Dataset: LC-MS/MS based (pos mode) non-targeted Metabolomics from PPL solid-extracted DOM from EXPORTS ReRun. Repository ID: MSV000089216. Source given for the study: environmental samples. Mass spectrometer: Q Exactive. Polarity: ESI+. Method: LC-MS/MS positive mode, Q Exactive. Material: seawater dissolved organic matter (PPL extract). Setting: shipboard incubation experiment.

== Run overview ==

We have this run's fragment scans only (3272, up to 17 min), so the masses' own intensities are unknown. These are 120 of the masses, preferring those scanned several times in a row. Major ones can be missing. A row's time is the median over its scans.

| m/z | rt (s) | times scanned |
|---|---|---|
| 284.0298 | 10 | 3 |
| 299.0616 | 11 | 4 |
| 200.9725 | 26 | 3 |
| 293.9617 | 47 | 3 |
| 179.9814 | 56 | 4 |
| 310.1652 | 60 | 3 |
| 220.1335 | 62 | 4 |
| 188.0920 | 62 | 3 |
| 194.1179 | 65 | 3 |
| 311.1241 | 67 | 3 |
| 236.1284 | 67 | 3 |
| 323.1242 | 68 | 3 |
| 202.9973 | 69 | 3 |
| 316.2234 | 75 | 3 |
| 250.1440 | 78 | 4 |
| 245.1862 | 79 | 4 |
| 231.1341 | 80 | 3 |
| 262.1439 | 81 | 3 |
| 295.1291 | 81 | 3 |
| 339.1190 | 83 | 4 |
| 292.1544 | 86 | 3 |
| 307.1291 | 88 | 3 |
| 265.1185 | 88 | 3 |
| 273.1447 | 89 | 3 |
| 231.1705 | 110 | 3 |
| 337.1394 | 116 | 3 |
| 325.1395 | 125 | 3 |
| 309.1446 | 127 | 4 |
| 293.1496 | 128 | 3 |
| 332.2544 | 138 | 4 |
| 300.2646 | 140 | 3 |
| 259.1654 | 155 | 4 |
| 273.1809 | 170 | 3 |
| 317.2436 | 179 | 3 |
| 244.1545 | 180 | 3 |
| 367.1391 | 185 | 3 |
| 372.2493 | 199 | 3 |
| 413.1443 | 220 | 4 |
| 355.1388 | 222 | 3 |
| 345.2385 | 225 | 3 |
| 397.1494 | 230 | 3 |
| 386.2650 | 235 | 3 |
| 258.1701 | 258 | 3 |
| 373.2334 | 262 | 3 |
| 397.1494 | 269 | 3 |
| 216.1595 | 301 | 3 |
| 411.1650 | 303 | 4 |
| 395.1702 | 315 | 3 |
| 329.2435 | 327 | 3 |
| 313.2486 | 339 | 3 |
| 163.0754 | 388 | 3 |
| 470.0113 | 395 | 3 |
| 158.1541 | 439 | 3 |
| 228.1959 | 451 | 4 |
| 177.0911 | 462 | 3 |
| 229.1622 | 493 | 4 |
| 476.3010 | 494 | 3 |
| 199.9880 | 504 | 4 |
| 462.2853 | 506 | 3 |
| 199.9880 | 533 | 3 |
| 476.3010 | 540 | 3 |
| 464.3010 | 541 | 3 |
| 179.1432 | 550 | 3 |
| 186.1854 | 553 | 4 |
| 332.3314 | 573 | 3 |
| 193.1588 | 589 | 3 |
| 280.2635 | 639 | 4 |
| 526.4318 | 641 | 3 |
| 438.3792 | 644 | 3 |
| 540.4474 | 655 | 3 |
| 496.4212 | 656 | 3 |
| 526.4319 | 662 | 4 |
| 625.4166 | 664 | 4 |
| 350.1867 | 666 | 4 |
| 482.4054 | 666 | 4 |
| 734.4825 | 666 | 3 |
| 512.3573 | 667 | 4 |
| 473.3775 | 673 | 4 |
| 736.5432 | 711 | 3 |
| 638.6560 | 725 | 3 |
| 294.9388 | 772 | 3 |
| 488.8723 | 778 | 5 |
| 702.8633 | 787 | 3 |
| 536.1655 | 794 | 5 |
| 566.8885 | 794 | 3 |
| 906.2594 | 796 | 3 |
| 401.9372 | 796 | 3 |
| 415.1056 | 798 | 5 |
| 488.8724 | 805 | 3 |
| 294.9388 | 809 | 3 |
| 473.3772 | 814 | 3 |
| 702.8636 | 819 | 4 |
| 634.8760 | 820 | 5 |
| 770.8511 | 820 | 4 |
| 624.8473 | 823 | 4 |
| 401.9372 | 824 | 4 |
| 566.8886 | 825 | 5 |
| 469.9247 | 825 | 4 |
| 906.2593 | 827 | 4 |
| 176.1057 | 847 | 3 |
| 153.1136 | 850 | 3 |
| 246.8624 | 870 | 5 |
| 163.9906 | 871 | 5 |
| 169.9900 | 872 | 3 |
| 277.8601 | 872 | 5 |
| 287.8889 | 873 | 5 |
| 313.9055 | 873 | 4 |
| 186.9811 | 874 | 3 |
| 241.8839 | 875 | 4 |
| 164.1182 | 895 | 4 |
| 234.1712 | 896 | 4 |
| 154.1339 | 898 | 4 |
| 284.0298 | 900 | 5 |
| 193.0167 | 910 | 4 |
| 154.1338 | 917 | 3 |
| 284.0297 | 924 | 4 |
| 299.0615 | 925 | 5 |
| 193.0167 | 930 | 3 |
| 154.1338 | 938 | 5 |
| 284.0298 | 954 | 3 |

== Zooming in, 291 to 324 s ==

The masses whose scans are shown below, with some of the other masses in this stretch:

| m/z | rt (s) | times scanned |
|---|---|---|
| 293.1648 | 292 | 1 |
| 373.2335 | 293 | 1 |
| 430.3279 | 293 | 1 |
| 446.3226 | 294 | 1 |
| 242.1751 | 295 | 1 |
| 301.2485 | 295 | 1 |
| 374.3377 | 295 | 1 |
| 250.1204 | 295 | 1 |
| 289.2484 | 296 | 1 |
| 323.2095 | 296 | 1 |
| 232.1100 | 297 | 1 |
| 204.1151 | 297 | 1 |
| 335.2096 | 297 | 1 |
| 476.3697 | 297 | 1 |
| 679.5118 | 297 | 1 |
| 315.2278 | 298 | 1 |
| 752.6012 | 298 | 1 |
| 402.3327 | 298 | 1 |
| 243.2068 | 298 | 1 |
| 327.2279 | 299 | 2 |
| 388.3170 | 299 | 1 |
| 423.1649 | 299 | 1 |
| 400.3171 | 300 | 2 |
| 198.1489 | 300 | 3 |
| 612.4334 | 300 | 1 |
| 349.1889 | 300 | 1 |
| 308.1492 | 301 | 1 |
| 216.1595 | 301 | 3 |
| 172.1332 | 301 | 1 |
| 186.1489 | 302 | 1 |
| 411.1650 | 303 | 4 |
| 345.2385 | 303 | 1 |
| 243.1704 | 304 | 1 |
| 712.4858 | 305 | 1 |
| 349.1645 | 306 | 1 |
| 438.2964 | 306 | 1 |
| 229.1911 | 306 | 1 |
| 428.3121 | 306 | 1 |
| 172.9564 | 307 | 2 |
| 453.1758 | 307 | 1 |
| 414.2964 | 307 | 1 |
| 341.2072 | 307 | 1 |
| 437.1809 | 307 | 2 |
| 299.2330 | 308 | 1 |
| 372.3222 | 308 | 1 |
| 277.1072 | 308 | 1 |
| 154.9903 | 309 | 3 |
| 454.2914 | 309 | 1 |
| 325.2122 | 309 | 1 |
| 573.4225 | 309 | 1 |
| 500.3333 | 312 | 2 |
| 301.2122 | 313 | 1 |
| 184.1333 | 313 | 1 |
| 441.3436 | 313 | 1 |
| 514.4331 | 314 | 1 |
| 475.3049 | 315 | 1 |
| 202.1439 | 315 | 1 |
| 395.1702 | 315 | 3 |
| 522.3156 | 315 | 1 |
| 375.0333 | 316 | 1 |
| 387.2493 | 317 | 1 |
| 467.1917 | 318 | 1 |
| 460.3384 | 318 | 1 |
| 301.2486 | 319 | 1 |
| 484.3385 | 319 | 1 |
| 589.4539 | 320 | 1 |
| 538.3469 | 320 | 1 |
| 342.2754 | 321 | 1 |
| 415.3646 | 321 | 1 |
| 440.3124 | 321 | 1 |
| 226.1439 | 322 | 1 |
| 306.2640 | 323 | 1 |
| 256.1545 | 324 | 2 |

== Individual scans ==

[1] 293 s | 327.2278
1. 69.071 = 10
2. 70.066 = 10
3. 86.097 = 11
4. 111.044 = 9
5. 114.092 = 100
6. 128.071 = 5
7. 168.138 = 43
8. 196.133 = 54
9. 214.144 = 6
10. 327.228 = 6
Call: Ion C17H31N2O4+, likely [M+H]+ of C17H30N2O4; structure open. (p = 0.85).
Annotated peaks: m/z 327.228 C17H31N2O4+ precursor; m/z 214.144 C11H20NO3+ (loss of C6H11NO); m/z 196.133 C11H18NO2+ (loss of C6H13NO2); m/z 168.138 C10H18NO+ (loss of C7H13NO3); m/z 128.071 C6H10NO2+ (loss of C11H21NO2); m/z 114.092 C6H12NO+; m/z 111.044 C6H7O2+; m/z 86.097 C5H12N+; m/z 70.066 C4H8N+; m/z 69.071 C5H9+

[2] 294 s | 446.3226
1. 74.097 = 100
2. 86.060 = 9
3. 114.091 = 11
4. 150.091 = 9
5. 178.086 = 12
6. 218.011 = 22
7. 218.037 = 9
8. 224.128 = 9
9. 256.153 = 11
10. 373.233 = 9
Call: Best ion formula, uncertain: C22H44N3O6+. This ion alone may not settle the call. (p = 0.88).
Annotated peaks: m/z 224.128 C12H18NO3+; m/z 178.086 C10H12NO2+; m/z 150.091 C9H12NO+; m/z 114.091 C6H12NO+; m/z 86.060 C4H8NO+; m/z 74.097 C4H12N+

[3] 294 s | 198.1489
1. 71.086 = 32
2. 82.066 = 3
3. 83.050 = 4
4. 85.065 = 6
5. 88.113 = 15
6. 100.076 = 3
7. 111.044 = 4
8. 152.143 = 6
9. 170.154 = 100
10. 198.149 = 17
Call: [M+H-H2O]+ of C11H21NO3; a weak lead is 6-oxo-6-(pentylamino)hexanoic acid, CCCCCNC(=O)CCCCC(=O)O or something close to it. (p = 0.51).
Candidates for C11H21NO3 [M+H-H2O]+, with the chance of each: 6-oxo-6-(pentylamino)hexanoic acid, CCCCCNC(=O)CCCCC(=O)O: 35%; 6-(2-methylbutylamino)-6-oxohexanoic acid, CCC(C)CNC(=O)CCCCC(=O)O: 16%; 6-(3-methylbutylamino)-6-oxohexanoic acid, CC(C)CCNC(=O)CCCCC(=O)O: 5%; something else: 44%
Annotated peaks: m/z 198.149 C11H20NO2+ precursor; m/z 170.154 C10H20NO+ (loss of CO); m/z 152.143 C10H18N+ (loss of CH2O2); m/z 88.113 C5H14N+ (loss of C6H6O2); m/z 85.065 C5H9O+ (loss of C6H11NO); m/z 71.086 C5H11+ (loss of C6H9NO2)

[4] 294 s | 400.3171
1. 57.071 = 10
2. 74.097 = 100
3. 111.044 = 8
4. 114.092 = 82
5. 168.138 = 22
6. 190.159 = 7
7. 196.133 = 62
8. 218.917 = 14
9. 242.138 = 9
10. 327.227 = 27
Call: Small ions: 168.138 C10H18NO+, 114.092 C6H12NO+, 111.044 C6H7O2+, 74.097 C4H12N+. Formula candidates: C21H42N3O4+ 0.34. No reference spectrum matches.

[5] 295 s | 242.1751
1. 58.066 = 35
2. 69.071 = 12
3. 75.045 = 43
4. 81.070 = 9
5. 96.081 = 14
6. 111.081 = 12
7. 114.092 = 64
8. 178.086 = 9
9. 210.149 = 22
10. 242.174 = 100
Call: Precursor loses CH4O to 210.149. Small ions: 114.092 C6H12NO+, 111.081 C7H11O+, 96.081 C6H10N+, 81.070 C6H9+, 75.045 C3H7O2+. Formula: undetermined. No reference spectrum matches.

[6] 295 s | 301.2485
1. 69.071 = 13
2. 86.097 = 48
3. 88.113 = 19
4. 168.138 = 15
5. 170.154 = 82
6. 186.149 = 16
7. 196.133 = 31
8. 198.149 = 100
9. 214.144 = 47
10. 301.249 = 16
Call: Ion C16H33N2O3+, likely [M+H]+ of C16H32N2O3; structure open. (p = 0.99). Likely class: Fatty Acyls.
Candidates for C16H32N2O3 [M+H]+, with the chance of each: CCCCCNC(=O)CCCCC(=O)NCCCCCO (in silico): 18%; something else: 82%
Annotated peaks: m/z 301.249 C16H33N2O3+ precursor; m/z 214.144 C11H20NO3+ (loss of C5H13N); m/z 198.149 C11H20NO2+ (loss of C5H13NO); m/z 186.149 C10H20NO2+ (loss of C6H13NO); m/z 170.154 C10H20NO+ (loss of C6H13NO2); m/z 168.138 C10H18NO+ (loss of C6H15NO2); m/z 88.113 C5H14N+; m/z 86.097 C5H12N+; m/z 69.071 C5H9+

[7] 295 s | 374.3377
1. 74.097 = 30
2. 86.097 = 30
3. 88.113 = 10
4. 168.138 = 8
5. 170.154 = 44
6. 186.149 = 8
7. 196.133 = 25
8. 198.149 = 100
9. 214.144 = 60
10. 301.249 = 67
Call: Small ions: 170.154 C10H20NO+, 168.138 C10H18NO+, 88.113 C5H14N+, 86.097 C5H12N+, 74.097 C4H12N+. Formula candidates: C20H44N3O3+ 0.16. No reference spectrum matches.

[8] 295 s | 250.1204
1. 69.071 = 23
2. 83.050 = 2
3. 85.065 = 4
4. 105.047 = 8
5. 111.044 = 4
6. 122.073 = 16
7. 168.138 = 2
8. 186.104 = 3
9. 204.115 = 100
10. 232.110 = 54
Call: Ion C11H21ClNO3+, likely [M+H]+ of C11H20ClNO3; structure open. (p = 0.97). Likely class: Fatty Acyls.
Candidates for C11H20ClNO3 [M+H]+, with the chance of each: O=C(O)CCCCC(=O)NCCCCCCl (in silico): 21%; something else: 79%
Annotated peaks: m/z 232.110 C11H19ClNO2+ (loss of H2O); m/z 204.115 C10H19ClNO+ (loss of CH2O2); m/z 122.073 C5H13ClN+ (loss of C6H8O3); m/z 105.047 C5H10Cl+ (loss of C6H11NO3); m/z 85.065 C5H9O+ (loss of C6H12ClNO2); m/z 69.071 C5H9+ (loss of C6H12ClNO3)

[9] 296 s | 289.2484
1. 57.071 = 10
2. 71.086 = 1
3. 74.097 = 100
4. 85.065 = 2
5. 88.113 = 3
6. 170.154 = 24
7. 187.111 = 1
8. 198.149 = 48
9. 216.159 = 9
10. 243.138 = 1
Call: Best ion formula, uncertain: C15H33N2O3+. (p = 0.51).
Annotated peaks: m/z 216.159 C11H22NO3+ (loss of C4H11N); m/z 170.154 C10H20NO+ (loss of C5H13NO2); m/z 74.097 C4H12N+; m/z 57.071 C4H9+

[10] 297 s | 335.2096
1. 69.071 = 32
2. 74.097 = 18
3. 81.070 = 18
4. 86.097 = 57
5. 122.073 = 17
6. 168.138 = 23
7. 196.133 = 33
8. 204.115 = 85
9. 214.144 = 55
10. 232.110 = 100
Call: Probably not a sample metabolite as such: calcium adduct ion, CaC13H33N3O4+. (p = 0.56)

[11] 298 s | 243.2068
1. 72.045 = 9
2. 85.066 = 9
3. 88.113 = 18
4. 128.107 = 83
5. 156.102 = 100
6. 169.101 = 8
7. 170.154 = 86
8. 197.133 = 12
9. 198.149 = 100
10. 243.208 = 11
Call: Ion C13H27N2O2+, likely [M+H]+ of C13H26N2O2; structure open. (p = 1.00). Likely class: Fatty Acyls.
Annotated peaks: m/z 243.208 C13H27N2O2+ precursor; m/z 198.149 C11H20NO2+ (loss of C2H7N); m/z 170.154 C10H20NO+ (loss of C3H7NO); m/z 156.102 C8H14NO2+ (loss of C5H13N); m/z 128.107 C7H14NO+ (loss of C6H13NO); m/z 88.113 C5H14N+ (loss of C8H13NO2); m/z 85.066 C5H9O+ (loss of C8H18N2O); m/z 72.045 C3H6NO+ (loss of C10H21NO)

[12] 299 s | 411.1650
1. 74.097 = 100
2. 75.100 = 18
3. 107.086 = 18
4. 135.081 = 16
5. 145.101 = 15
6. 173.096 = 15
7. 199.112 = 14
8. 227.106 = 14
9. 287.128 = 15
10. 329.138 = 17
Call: Ion C20H27O9+, likely [M+H]+ of C20H26O9; structure open. (p = 0.94).
Candidates for C20H26O9 [M+H]+, with the chance of each: Bruceine D, CC1=CC(=O)C(O)C2(C)C1CC1OC(=O)C(O)C3(O)C4(C)OCC13C2C(O)C4O: 17%; 13,21-dihydroeurycomanone, CC1=CC(=O)C(O)C2(C)C1CC1OC(=O)C(O)C3(O)C(C)C(O)C4(O)OCC13C42: 6%; something else: 77%
Annotated peaks: m/z 329.138 C19H21O5+; m/z 199.112 C14H15O+; m/z 173.096 C12H13O+; m/z 145.101 C11H13+; m/z 135.081 C9H11O+; m/z 107.086 C8H11+

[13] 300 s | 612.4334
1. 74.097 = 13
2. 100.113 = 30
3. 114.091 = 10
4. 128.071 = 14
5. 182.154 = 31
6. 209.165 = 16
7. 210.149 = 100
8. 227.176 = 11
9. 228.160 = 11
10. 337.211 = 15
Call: Ion C31H58N5O7+, likely [M+H]+ of C31H57N5O7; structure open. (p = 0.98). Likely class: Fatty Acyls.
Annotated peaks: m/z 228.160 C12H22NO3+; m/z 227.176 C12H23N2O2+; m/z 210.149 C12H20NO2+; m/z 209.165 C12H21N2O+; m/z 182.154 C11H20NO+; m/z 128.071 C6H10NO2+; m/z 114.091 C6H12NO+; m/z 100.113 C6H14N+; m/z 74.097 C4H12N+

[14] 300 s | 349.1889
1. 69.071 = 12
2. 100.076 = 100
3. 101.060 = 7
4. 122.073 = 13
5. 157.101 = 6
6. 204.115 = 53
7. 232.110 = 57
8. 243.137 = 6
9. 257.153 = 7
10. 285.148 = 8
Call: Probably not a sample metabolite as such: calcium adduct ion, CaC13H31N3O5+. (p = 0.51)

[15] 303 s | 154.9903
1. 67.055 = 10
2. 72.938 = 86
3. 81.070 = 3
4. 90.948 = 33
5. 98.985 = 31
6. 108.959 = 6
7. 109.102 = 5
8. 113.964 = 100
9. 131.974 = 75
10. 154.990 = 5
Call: Likely inorganic or metal-containing ion. (p = 0.80)

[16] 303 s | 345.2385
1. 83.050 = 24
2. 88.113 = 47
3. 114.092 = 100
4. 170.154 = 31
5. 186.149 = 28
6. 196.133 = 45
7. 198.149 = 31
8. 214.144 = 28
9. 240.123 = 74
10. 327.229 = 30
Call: Best ion formula, uncertain: C17H33N2O5+. (p = 0.53).
Annotated peaks: m/z 327.229 C17H31N2O4+ (loss of H2O); m/z 214.144 C11H20NO3+ (loss of C6H13NO2); m/z 198.149 C11H20NO2+ (loss of C6H13NO3); m/z 196.133 C11H18NO2+ (loss of C6H15NO3); m/z 186.149 C10H20NO2+ (loss of C7H13NO3); m/z 170.154 C10H20NO+ (loss of C7H13NO4); m/z 114.092 C6H12NO+; m/z 88.113 C5H14N+; m/z 83.050 C5H7O+

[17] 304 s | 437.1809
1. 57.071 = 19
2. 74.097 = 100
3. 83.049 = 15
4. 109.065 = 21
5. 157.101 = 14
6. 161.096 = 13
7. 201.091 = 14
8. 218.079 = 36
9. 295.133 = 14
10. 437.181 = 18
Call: Best ion formula, uncertain: C22H29O9+. (p = 0.59).
Annotated peaks: m/z 437.181 C22H29O9+ precursor; m/z 201.091 C13H13O2+; m/z 161.096 C11H13O+; m/z 157.101 C12H13+; m/z 109.065 C7H9O+; m/z 83.049 C5H7O+; m/z 57.071 C4H9+

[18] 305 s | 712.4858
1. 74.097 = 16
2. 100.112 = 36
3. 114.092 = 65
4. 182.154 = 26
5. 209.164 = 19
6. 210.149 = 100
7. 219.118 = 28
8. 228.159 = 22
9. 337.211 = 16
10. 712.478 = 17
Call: Ion C36H66N5O9+, likely [M+H]+ of C36H65N5O9; structure open. (p = 0.94). Likely class: Fatty Acyls.
Candidates for C36H65N5O9 [M+H]+, with the chance of each: O=C(O)CCCCCNC(=O)CCCCCNC(=O)CCCCCNC(=O)CCCCCNC(=O)CCCCCNC(=O)CCCCC(=O)O: 44%; something else: 56%
Annotated peaks: m/z 219.118 C17H15+; m/z 210.149 C12H20NO2+; m/z 209.164 C10H19N5+•; m/z 182.154 C11H20NO+; m/z 114.092 C6H12NO+; m/z 100.112 C6H14N+; m/z 74.097 C4H12N+

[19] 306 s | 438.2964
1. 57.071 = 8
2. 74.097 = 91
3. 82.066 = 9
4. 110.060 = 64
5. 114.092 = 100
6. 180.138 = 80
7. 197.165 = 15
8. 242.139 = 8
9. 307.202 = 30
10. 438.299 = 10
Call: Ion formula C23H40N3O5+; adduct and structure open. (p = 0.98).
Annotated peaks: m/z 438.299 C23H40N3O5+ precursor; m/z 242.139 C12H20NO4+ (loss of C11H20N2O); m/z 197.165 C11H21N2O+; m/z 180.138 C11H18NO+; m/z 114.092 C6H12NO+; m/z 110.060 C6H8NO+; m/z 82.066 C5H8N+; m/z 74.097 C4H12N+; m/z 57.071 C4H9+

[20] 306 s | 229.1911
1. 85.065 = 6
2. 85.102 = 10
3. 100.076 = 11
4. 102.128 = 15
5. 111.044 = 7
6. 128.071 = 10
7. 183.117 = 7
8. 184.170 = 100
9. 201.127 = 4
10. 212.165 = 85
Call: [M+H]+ of C12H24N2O2; a weak lead is N'-hexylhexanediamide, CCCCCCNC(=O)CCCCC(N)=O or something close to it. (p = 0.51).
Candidates for C12H24N2O2 [M+H]+, with the chance of each: N'-hexylhexanediamide, CCCCCCNC(=O)CCCCC(N)=O: 37%; something else: 63%
Annotated peaks: m/z 212.165 C12H22NO2+ (loss of NH3); m/z 184.170 C11H22NO+ (loss of CH3NO); m/z 128.071 C6H10NO2+ (loss of C6H15N); m/z 111.044 C6H7O2+; m/z 102.128 C6H16N+ (loss of C6H9NO2); m/z 100.076 C5H10NO+ (loss of C7H15NO); m/z 85.102 C6H13+ (loss of C6H12N2O2); m/z 85.065 C5H9O+ (loss of C7H16N2O)

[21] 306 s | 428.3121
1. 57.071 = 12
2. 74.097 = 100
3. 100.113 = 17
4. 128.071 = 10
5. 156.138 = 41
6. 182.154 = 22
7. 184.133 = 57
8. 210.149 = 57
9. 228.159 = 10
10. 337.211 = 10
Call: Ion C22H42N3O5+, likely [M+H]+ of C22H41N3O5; structure open. A better scan would help confirm this. (p = 0.90).
Candidates for C22H41N3O5 [M+H]+, with the chance of each: CCC(=O)NCCCCCC(=O)NCCCCCC(=O)NCCCCCC(=O)OC (in silico): 15%; something else: 85%
Annotated peaks: m/z 228.159 C12H22NO3+; m/z 210.149 C12H20NO2+; m/z 184.133 C10H18NO2+; m/z 182.154 C11H20NO+; m/z 156.138 C9H18NO+; m/z 128.071 C6H10NO2+; m/z 100.113 C6H14N+; m/z 74.097 C4H12N+; m/z 57.071 C4H9+

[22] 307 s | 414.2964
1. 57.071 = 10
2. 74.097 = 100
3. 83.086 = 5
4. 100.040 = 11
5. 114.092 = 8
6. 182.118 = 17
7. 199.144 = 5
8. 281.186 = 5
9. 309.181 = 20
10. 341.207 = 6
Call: Ion C21H40N3O5+, likely [M+H]+ of C21H39N3O5; structure open. A better scan would help confirm this. (p = 0.72).
Annotated peaks: m/z 341.207 C17H29N2O5+ (loss of C4H11N); m/z 199.144 C10H19N2O2+; m/z 182.118 C10H16NO2+; m/z 114.092 C6H12NO+; m/z 100.040 C4H6NO2+; m/z 83.086 C6H11+; m/z 74.097 C4H12N+; m/z 57.071 C4H9+

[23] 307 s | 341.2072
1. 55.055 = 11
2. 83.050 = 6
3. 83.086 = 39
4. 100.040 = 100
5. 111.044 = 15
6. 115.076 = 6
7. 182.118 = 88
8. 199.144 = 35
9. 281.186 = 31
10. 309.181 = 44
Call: Ion C17H29N2O5+, likely [M+H]+ of C17H28N2O5; structure open. (p = 0.83).
Annotated peaks: m/z 199.144 C10H19N2O2+ (loss of C7H10O3); m/z 182.118 C10H16NO2+ (loss of C7H13NO3); m/z 115.076 C6H11O2+; m/z 111.044 C6H7O2+; m/z 100.040 C4H6NO2+; m/z 83.086 C6H11+; m/z 83.050 C5H7O+; m/z 55.055 C4H7+

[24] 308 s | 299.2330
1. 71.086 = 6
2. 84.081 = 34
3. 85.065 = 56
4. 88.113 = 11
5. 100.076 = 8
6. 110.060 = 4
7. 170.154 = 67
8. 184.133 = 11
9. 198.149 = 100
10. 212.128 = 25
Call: Ion C16H31N2O3+, likely [M+H]+ of C16H30N2O3; structure open. (p = 0.92).
Annotated peaks: m/z 212.128 C11H18NO3+ (loss of C5H13N); m/z 198.149 C11H20NO2+ (loss of C5H11NO); m/z 184.133 C10H18NO2+ (loss of C6H13NO); m/z 170.154 C10H20NO+ (loss of C6H11NO2); m/z 100.076 C5H10NO+ (loss of C11H21NO2); m/z 88.113 C5H14N+; m/z 85.065 C5H9O+; m/z 84.081 C5H10N+; m/z 71.086 C5H11+

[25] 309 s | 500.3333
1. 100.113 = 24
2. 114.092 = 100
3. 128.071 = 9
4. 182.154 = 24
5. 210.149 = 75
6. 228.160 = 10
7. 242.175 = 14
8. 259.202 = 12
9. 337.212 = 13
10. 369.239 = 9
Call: Ion C25H46N3O7+, likely [M+H]+ of C25H45N3O7; structure open. (p = 0.99). Likely class: Fatty Acyls.
Annotated peaks: m/z 369.239 C19H33N2O5+ (loss of C6H13NO2); m/z 259.202 C13H27N2O3+; m/z 242.175 C13H24NO3+; m/z 228.160 C12H22NO3+; m/z 210.149 C12H20NO2+; m/z 182.154 C11H20NO+; m/z 128.071 C6H10NO2+; m/z 114.092 C6H12NO+; m/z 100.113 C6H14N+

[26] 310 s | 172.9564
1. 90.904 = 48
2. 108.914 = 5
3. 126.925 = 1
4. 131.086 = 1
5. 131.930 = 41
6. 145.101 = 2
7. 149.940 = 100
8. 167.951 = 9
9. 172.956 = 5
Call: Likely inorganic or metal-containing ion. (p = 0.80)

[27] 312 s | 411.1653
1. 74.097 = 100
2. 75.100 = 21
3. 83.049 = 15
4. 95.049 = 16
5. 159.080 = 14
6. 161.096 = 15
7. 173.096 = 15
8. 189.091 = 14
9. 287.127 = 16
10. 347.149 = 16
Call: Ion C20H27O9+, likely [M+H]+ of C20H26O9; structure open. (p = 0.92).
Annotated peaks: m/z 189.091 C12H13O2+; m/z 173.096 C12H13O+; m/z 161.096 C11H13O+; m/z 159.080 C11H11O+; m/z 95.049 C6H7O+; m/z 83.049 C5H7O+

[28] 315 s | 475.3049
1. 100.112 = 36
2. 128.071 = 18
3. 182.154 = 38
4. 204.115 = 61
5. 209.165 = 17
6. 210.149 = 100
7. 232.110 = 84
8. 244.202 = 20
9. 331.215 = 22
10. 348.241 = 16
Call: Small ions: 128.071 C6H10NO2+, 100.112 C6H14N+. Formula candidates: C27H40N4NaO2+ 0.17. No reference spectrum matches.

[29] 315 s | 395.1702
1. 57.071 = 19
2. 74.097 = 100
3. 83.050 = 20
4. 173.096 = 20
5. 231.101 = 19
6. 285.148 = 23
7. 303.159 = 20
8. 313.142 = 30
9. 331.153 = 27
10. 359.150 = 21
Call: Ion C20H27O8+, likely [M+H]+ of C20H26O8; structure open. (p = 0.87).
Annotated peaks: m/z 359.150 C20H23O6+ (loss of 2 H2O); m/z 231.101 C14H15O3+ (loss of C6H12O5); m/z 173.096 C12H13O+; m/z 83.050 C5H7O+; m/z 57.071 C4H9+

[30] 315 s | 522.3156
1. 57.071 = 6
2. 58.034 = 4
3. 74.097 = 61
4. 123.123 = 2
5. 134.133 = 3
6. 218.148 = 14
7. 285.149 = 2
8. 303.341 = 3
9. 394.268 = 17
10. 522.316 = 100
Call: Comes out with scan 25, and the two masses fit one molecule, C25H45N3O7, as [M+H]+ there and [M+Na]+ here. So this ion is probably C25H45N3NaO7+.
Annotated peaks: m/z 522.316 C25H45N3NaO7+ precursor; m/z 394.268 C19H37N3NaO4+ (loss of C6H8O3); m/z 74.097 C4H12N+; m/z 57.071 C4H9+

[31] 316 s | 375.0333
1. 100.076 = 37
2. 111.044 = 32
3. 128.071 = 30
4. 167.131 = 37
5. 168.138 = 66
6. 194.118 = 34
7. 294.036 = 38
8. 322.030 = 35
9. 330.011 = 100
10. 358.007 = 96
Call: Precursor loses NH3 to 358.007. Small ions: 168.138 C10H18NO+, 128.071 C6H10NO2+, 111.044 C6H7O2+, 100.076 C5H10NO+. Formula: undetermined. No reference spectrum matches.

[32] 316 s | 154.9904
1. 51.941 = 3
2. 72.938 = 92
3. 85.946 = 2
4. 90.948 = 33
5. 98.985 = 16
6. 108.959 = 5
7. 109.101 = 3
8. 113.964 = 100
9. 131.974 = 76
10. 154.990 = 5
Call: Likely inorganic or metal-containing ion. (p = 0.80)

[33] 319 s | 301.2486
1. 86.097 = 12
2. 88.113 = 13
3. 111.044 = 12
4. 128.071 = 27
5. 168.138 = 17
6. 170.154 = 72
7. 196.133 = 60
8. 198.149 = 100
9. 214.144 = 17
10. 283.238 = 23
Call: Ion C16H33N2O3+, likely [M+H]+ of C16H32N2O3; structure open. (p = 0.96). Likely class: Fatty Acyls.
Candidates for C16H32N2O3 [M+H]+, with the chance of each: CCCCCNC(=O)CCCCC(=O)NCCCCCO (in silico): 18%; something else: 82%
Annotated peaks: m/z 283.238 C16H31N2O2+ (loss of H2O); m/z 214.144 C11H20NO3+ (loss of C5H13N); m/z 198.149 C11H20NO2+ (loss of C5H13NO); m/z 170.154 C10H20NO+ (loss of C6H13NO2); m/z 168.138 C10H18NO+ (loss of C6H15NO2); m/z 128.071 C6H10NO2+ (loss of C10H23NO); m/z 111.044 C6H7O2+; m/z 88.113 C5H14N+; m/z 86.097 C5H12N+

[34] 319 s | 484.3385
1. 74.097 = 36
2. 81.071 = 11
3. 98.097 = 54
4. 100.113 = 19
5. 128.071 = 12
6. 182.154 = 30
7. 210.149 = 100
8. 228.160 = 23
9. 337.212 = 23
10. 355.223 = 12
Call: Best ion formula, uncertain: C25H46N3O6+. (p = 0.54).
Annotated peaks: m/z 355.223 C18H31N2O5+ (loss of C7H15NO); m/z 337.212 C18H29N2O4+ (loss of C7H17NO2); m/z 228.160 C12H22NO3+; m/z 210.149 C12H20NO2+; m/z 182.154 C11H20NO+; m/z 128.071 C6H10NO2+; m/z 100.113 C6H14N+; m/z 98.097 C6H12N+; m/z 81.071 C6H9+; m/z 74.097 C4H12N+

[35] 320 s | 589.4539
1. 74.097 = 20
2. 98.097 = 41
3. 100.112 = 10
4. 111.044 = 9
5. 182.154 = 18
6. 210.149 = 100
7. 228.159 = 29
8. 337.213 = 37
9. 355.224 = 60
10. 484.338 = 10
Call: Small ions: 111.044 C6H7O2+, 100.112 C6H14N+, 98.097 C6H12N+. Formula: undetermined. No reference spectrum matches.

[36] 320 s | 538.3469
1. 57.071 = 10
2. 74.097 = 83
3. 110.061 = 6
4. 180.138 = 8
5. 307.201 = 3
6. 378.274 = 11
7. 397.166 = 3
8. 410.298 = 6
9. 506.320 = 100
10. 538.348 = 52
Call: Small ions: 110.061 C6H8NO+, 74.097 C4H12N+. Formula: undetermined. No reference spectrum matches.

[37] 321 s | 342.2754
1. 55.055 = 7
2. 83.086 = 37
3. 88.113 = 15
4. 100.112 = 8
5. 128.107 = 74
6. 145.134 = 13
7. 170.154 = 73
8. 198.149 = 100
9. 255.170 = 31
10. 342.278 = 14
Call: Ion formula C18H36N3O3+; adduct and structure open. (p = 0.99).
Annotated peaks: m/z 342.278 C18H36N3O3+ precursor; m/z 255.170 C13H23N2O3+ (loss of C5H13N); m/z 198.149 C11H20NO2+ (loss of C7H16N2O); m/z 170.154 C10H20NO+ (loss of C8H16N2O2); m/z 145.134 C7H17N2O+ (loss of C11H19NO2); m/z 128.107 C7H14NO+; m/z 100.112 C6H14N+; m/z 88.113 C5H14N+; m/z 83.086 C6H11+; m/z 55.055 C4H7+

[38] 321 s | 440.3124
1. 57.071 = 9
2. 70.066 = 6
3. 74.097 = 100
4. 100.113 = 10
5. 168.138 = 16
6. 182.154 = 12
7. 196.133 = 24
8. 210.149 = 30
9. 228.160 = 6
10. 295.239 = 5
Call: Best ion formula, uncertain: C23H42N3O5+. (p = 0.72).
Annotated peaks: m/z 295.239 C17H31N2O2+ (loss of C6H11NO3); m/z 228.160 C12H22NO3+; m/z 210.149 C12H20NO2+; m/z 196.133 C11H18NO2+; m/z 182.154 C11H20NO+; m/z 168.138 C10H18NO+; m/z 100.113 C6H14N+; m/z 74.097 C4H12N+; m/z 70.066 C4H8N+; m/z 57.071 C4H9+

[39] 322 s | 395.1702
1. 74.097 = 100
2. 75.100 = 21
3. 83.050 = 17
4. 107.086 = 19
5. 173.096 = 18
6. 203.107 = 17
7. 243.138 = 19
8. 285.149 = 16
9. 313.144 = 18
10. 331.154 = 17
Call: Ion C20H27O8+, likely [M+H]+ of C20H26O8; structure open. (p = 0.90).
Annotated peaks: m/z 313.144 C19H21O4+; m/z 285.149 C18H21O3+ (loss of C2H6O5); m/z 243.138 C16H19O2+ (loss of C4H8O6); m/z 203.107 C13H15O2+ (loss of C7H12O6); m/z 173.096 C12H13O+; m/z 107.086 C8H11+; m/z 83.050 C5H7O+

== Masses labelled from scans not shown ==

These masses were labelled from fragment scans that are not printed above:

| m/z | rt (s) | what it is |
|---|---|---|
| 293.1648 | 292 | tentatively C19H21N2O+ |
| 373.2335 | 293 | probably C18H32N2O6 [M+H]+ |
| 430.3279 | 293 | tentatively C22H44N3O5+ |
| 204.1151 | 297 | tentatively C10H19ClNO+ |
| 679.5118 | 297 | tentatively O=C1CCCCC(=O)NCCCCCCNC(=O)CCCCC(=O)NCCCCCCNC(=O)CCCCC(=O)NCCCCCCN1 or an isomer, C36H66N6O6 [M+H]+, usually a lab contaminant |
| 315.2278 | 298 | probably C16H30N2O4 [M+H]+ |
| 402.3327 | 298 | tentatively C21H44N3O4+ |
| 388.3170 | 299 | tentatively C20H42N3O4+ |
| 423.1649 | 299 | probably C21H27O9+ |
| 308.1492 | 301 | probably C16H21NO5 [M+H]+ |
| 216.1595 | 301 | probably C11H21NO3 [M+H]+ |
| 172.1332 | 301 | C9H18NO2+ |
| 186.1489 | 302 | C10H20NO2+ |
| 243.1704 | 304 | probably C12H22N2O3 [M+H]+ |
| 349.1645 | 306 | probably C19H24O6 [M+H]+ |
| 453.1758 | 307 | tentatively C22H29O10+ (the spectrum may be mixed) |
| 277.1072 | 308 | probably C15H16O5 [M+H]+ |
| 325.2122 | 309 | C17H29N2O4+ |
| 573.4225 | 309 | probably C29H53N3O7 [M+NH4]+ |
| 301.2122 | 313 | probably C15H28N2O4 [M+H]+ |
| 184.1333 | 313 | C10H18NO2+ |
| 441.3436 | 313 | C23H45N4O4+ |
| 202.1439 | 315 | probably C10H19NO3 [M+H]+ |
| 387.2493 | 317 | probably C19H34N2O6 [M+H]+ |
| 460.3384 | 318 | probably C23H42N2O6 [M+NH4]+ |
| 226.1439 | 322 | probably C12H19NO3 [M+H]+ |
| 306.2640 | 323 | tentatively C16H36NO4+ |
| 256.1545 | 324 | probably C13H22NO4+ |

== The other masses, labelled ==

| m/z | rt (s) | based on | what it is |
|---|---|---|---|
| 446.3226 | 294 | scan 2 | tentatively C22H44N3O6+ |
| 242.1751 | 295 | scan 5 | unlabelled |
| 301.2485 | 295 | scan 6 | probably C16H32N2O3 [M+H]+ |
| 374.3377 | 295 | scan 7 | unlabelled |
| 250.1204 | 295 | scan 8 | probably C11H20ClNO3 [M+H]+ |
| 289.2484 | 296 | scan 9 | tentatively C15H33N2O3+ |
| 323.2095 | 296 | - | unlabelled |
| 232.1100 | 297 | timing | probably [M+H-H2O]+ of the molecule that gives 250.1204 (C11H20ClNO3) |
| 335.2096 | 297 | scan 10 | probably a calcium adduct ion |
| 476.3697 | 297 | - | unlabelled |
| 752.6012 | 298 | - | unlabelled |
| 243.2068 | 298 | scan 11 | probably C13H26N2O2 [M+H]+ |
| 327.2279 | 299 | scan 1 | probably C17H30N2O4 [M+H]+ |
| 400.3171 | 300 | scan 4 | unlabelled |
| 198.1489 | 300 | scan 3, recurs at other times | tentatively 6-oxo-6-(pentylamino)hexanoic acid or an isomer, C11H21NO3 [M+H-H2O]+ (perhaps background, or a peak's tail) |
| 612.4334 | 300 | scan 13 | probably C31H57N5O7 [M+H]+ |
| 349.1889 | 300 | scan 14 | probably a calcium adduct ion |
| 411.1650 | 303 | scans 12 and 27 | probably C20H26O9 [M+H]+ |
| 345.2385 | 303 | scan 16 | tentatively C17H33N2O5+ |
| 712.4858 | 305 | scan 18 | probably C36H65N5O9 [M+H]+ |
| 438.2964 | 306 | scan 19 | C23H40N3O5+ |
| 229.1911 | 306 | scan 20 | tentatively N'-hexylhexanediamide or an isomer, C12H24N2O2 [M+H]+ |
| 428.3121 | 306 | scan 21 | probably C22H41N3O5 [M+H]+ |
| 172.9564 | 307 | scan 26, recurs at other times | probably an inorganic or metal-containing ion (perhaps background, or a peak's tail) |
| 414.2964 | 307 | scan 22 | probably C21H39N3O5 [M+H]+ |
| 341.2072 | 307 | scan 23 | probably C17H28N2O5 [M+H]+ |
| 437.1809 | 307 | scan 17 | tentatively C22H29O9+ |
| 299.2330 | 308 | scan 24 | probably C16H30N2O3 [M+H]+ |
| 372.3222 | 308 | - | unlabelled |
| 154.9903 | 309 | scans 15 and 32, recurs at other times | probably an inorganic or metal-containing ion (perhaps background, or a peak's tail) |
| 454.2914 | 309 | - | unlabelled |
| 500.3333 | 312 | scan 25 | probably C25H45N3O7 [M+H]+ |
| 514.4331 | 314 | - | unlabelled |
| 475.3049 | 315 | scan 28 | unlabelled |
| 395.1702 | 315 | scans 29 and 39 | probably C20H26O8 [M+H]+ |
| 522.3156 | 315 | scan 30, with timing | probably [M+Na]+ of the molecule that gives 500.3333 (C25H45N3O7) |
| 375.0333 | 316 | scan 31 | unlabelled |
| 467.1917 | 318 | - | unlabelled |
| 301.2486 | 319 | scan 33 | probably C16H32N2O3 [M+H]+ |
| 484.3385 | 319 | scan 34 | tentatively C25H46N3O6+ |
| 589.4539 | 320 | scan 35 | unlabelled |
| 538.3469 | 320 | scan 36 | unlabelled |
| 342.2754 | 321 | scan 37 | C18H36N3O3+ |
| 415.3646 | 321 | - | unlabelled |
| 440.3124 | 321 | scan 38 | tentatively C23H42N3O5+ |

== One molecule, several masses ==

- At 295 s, 2 masses probably come from one molecule, C11H20ClNO3: 250.1204 [M+H]+ and 232.1100 [M+H-H2O]+.
- At 312 s, 2 masses probably come from one molecule, C25H45N3O7: 500.3333 [M+H]+ and 522.3156 [M+Na]+.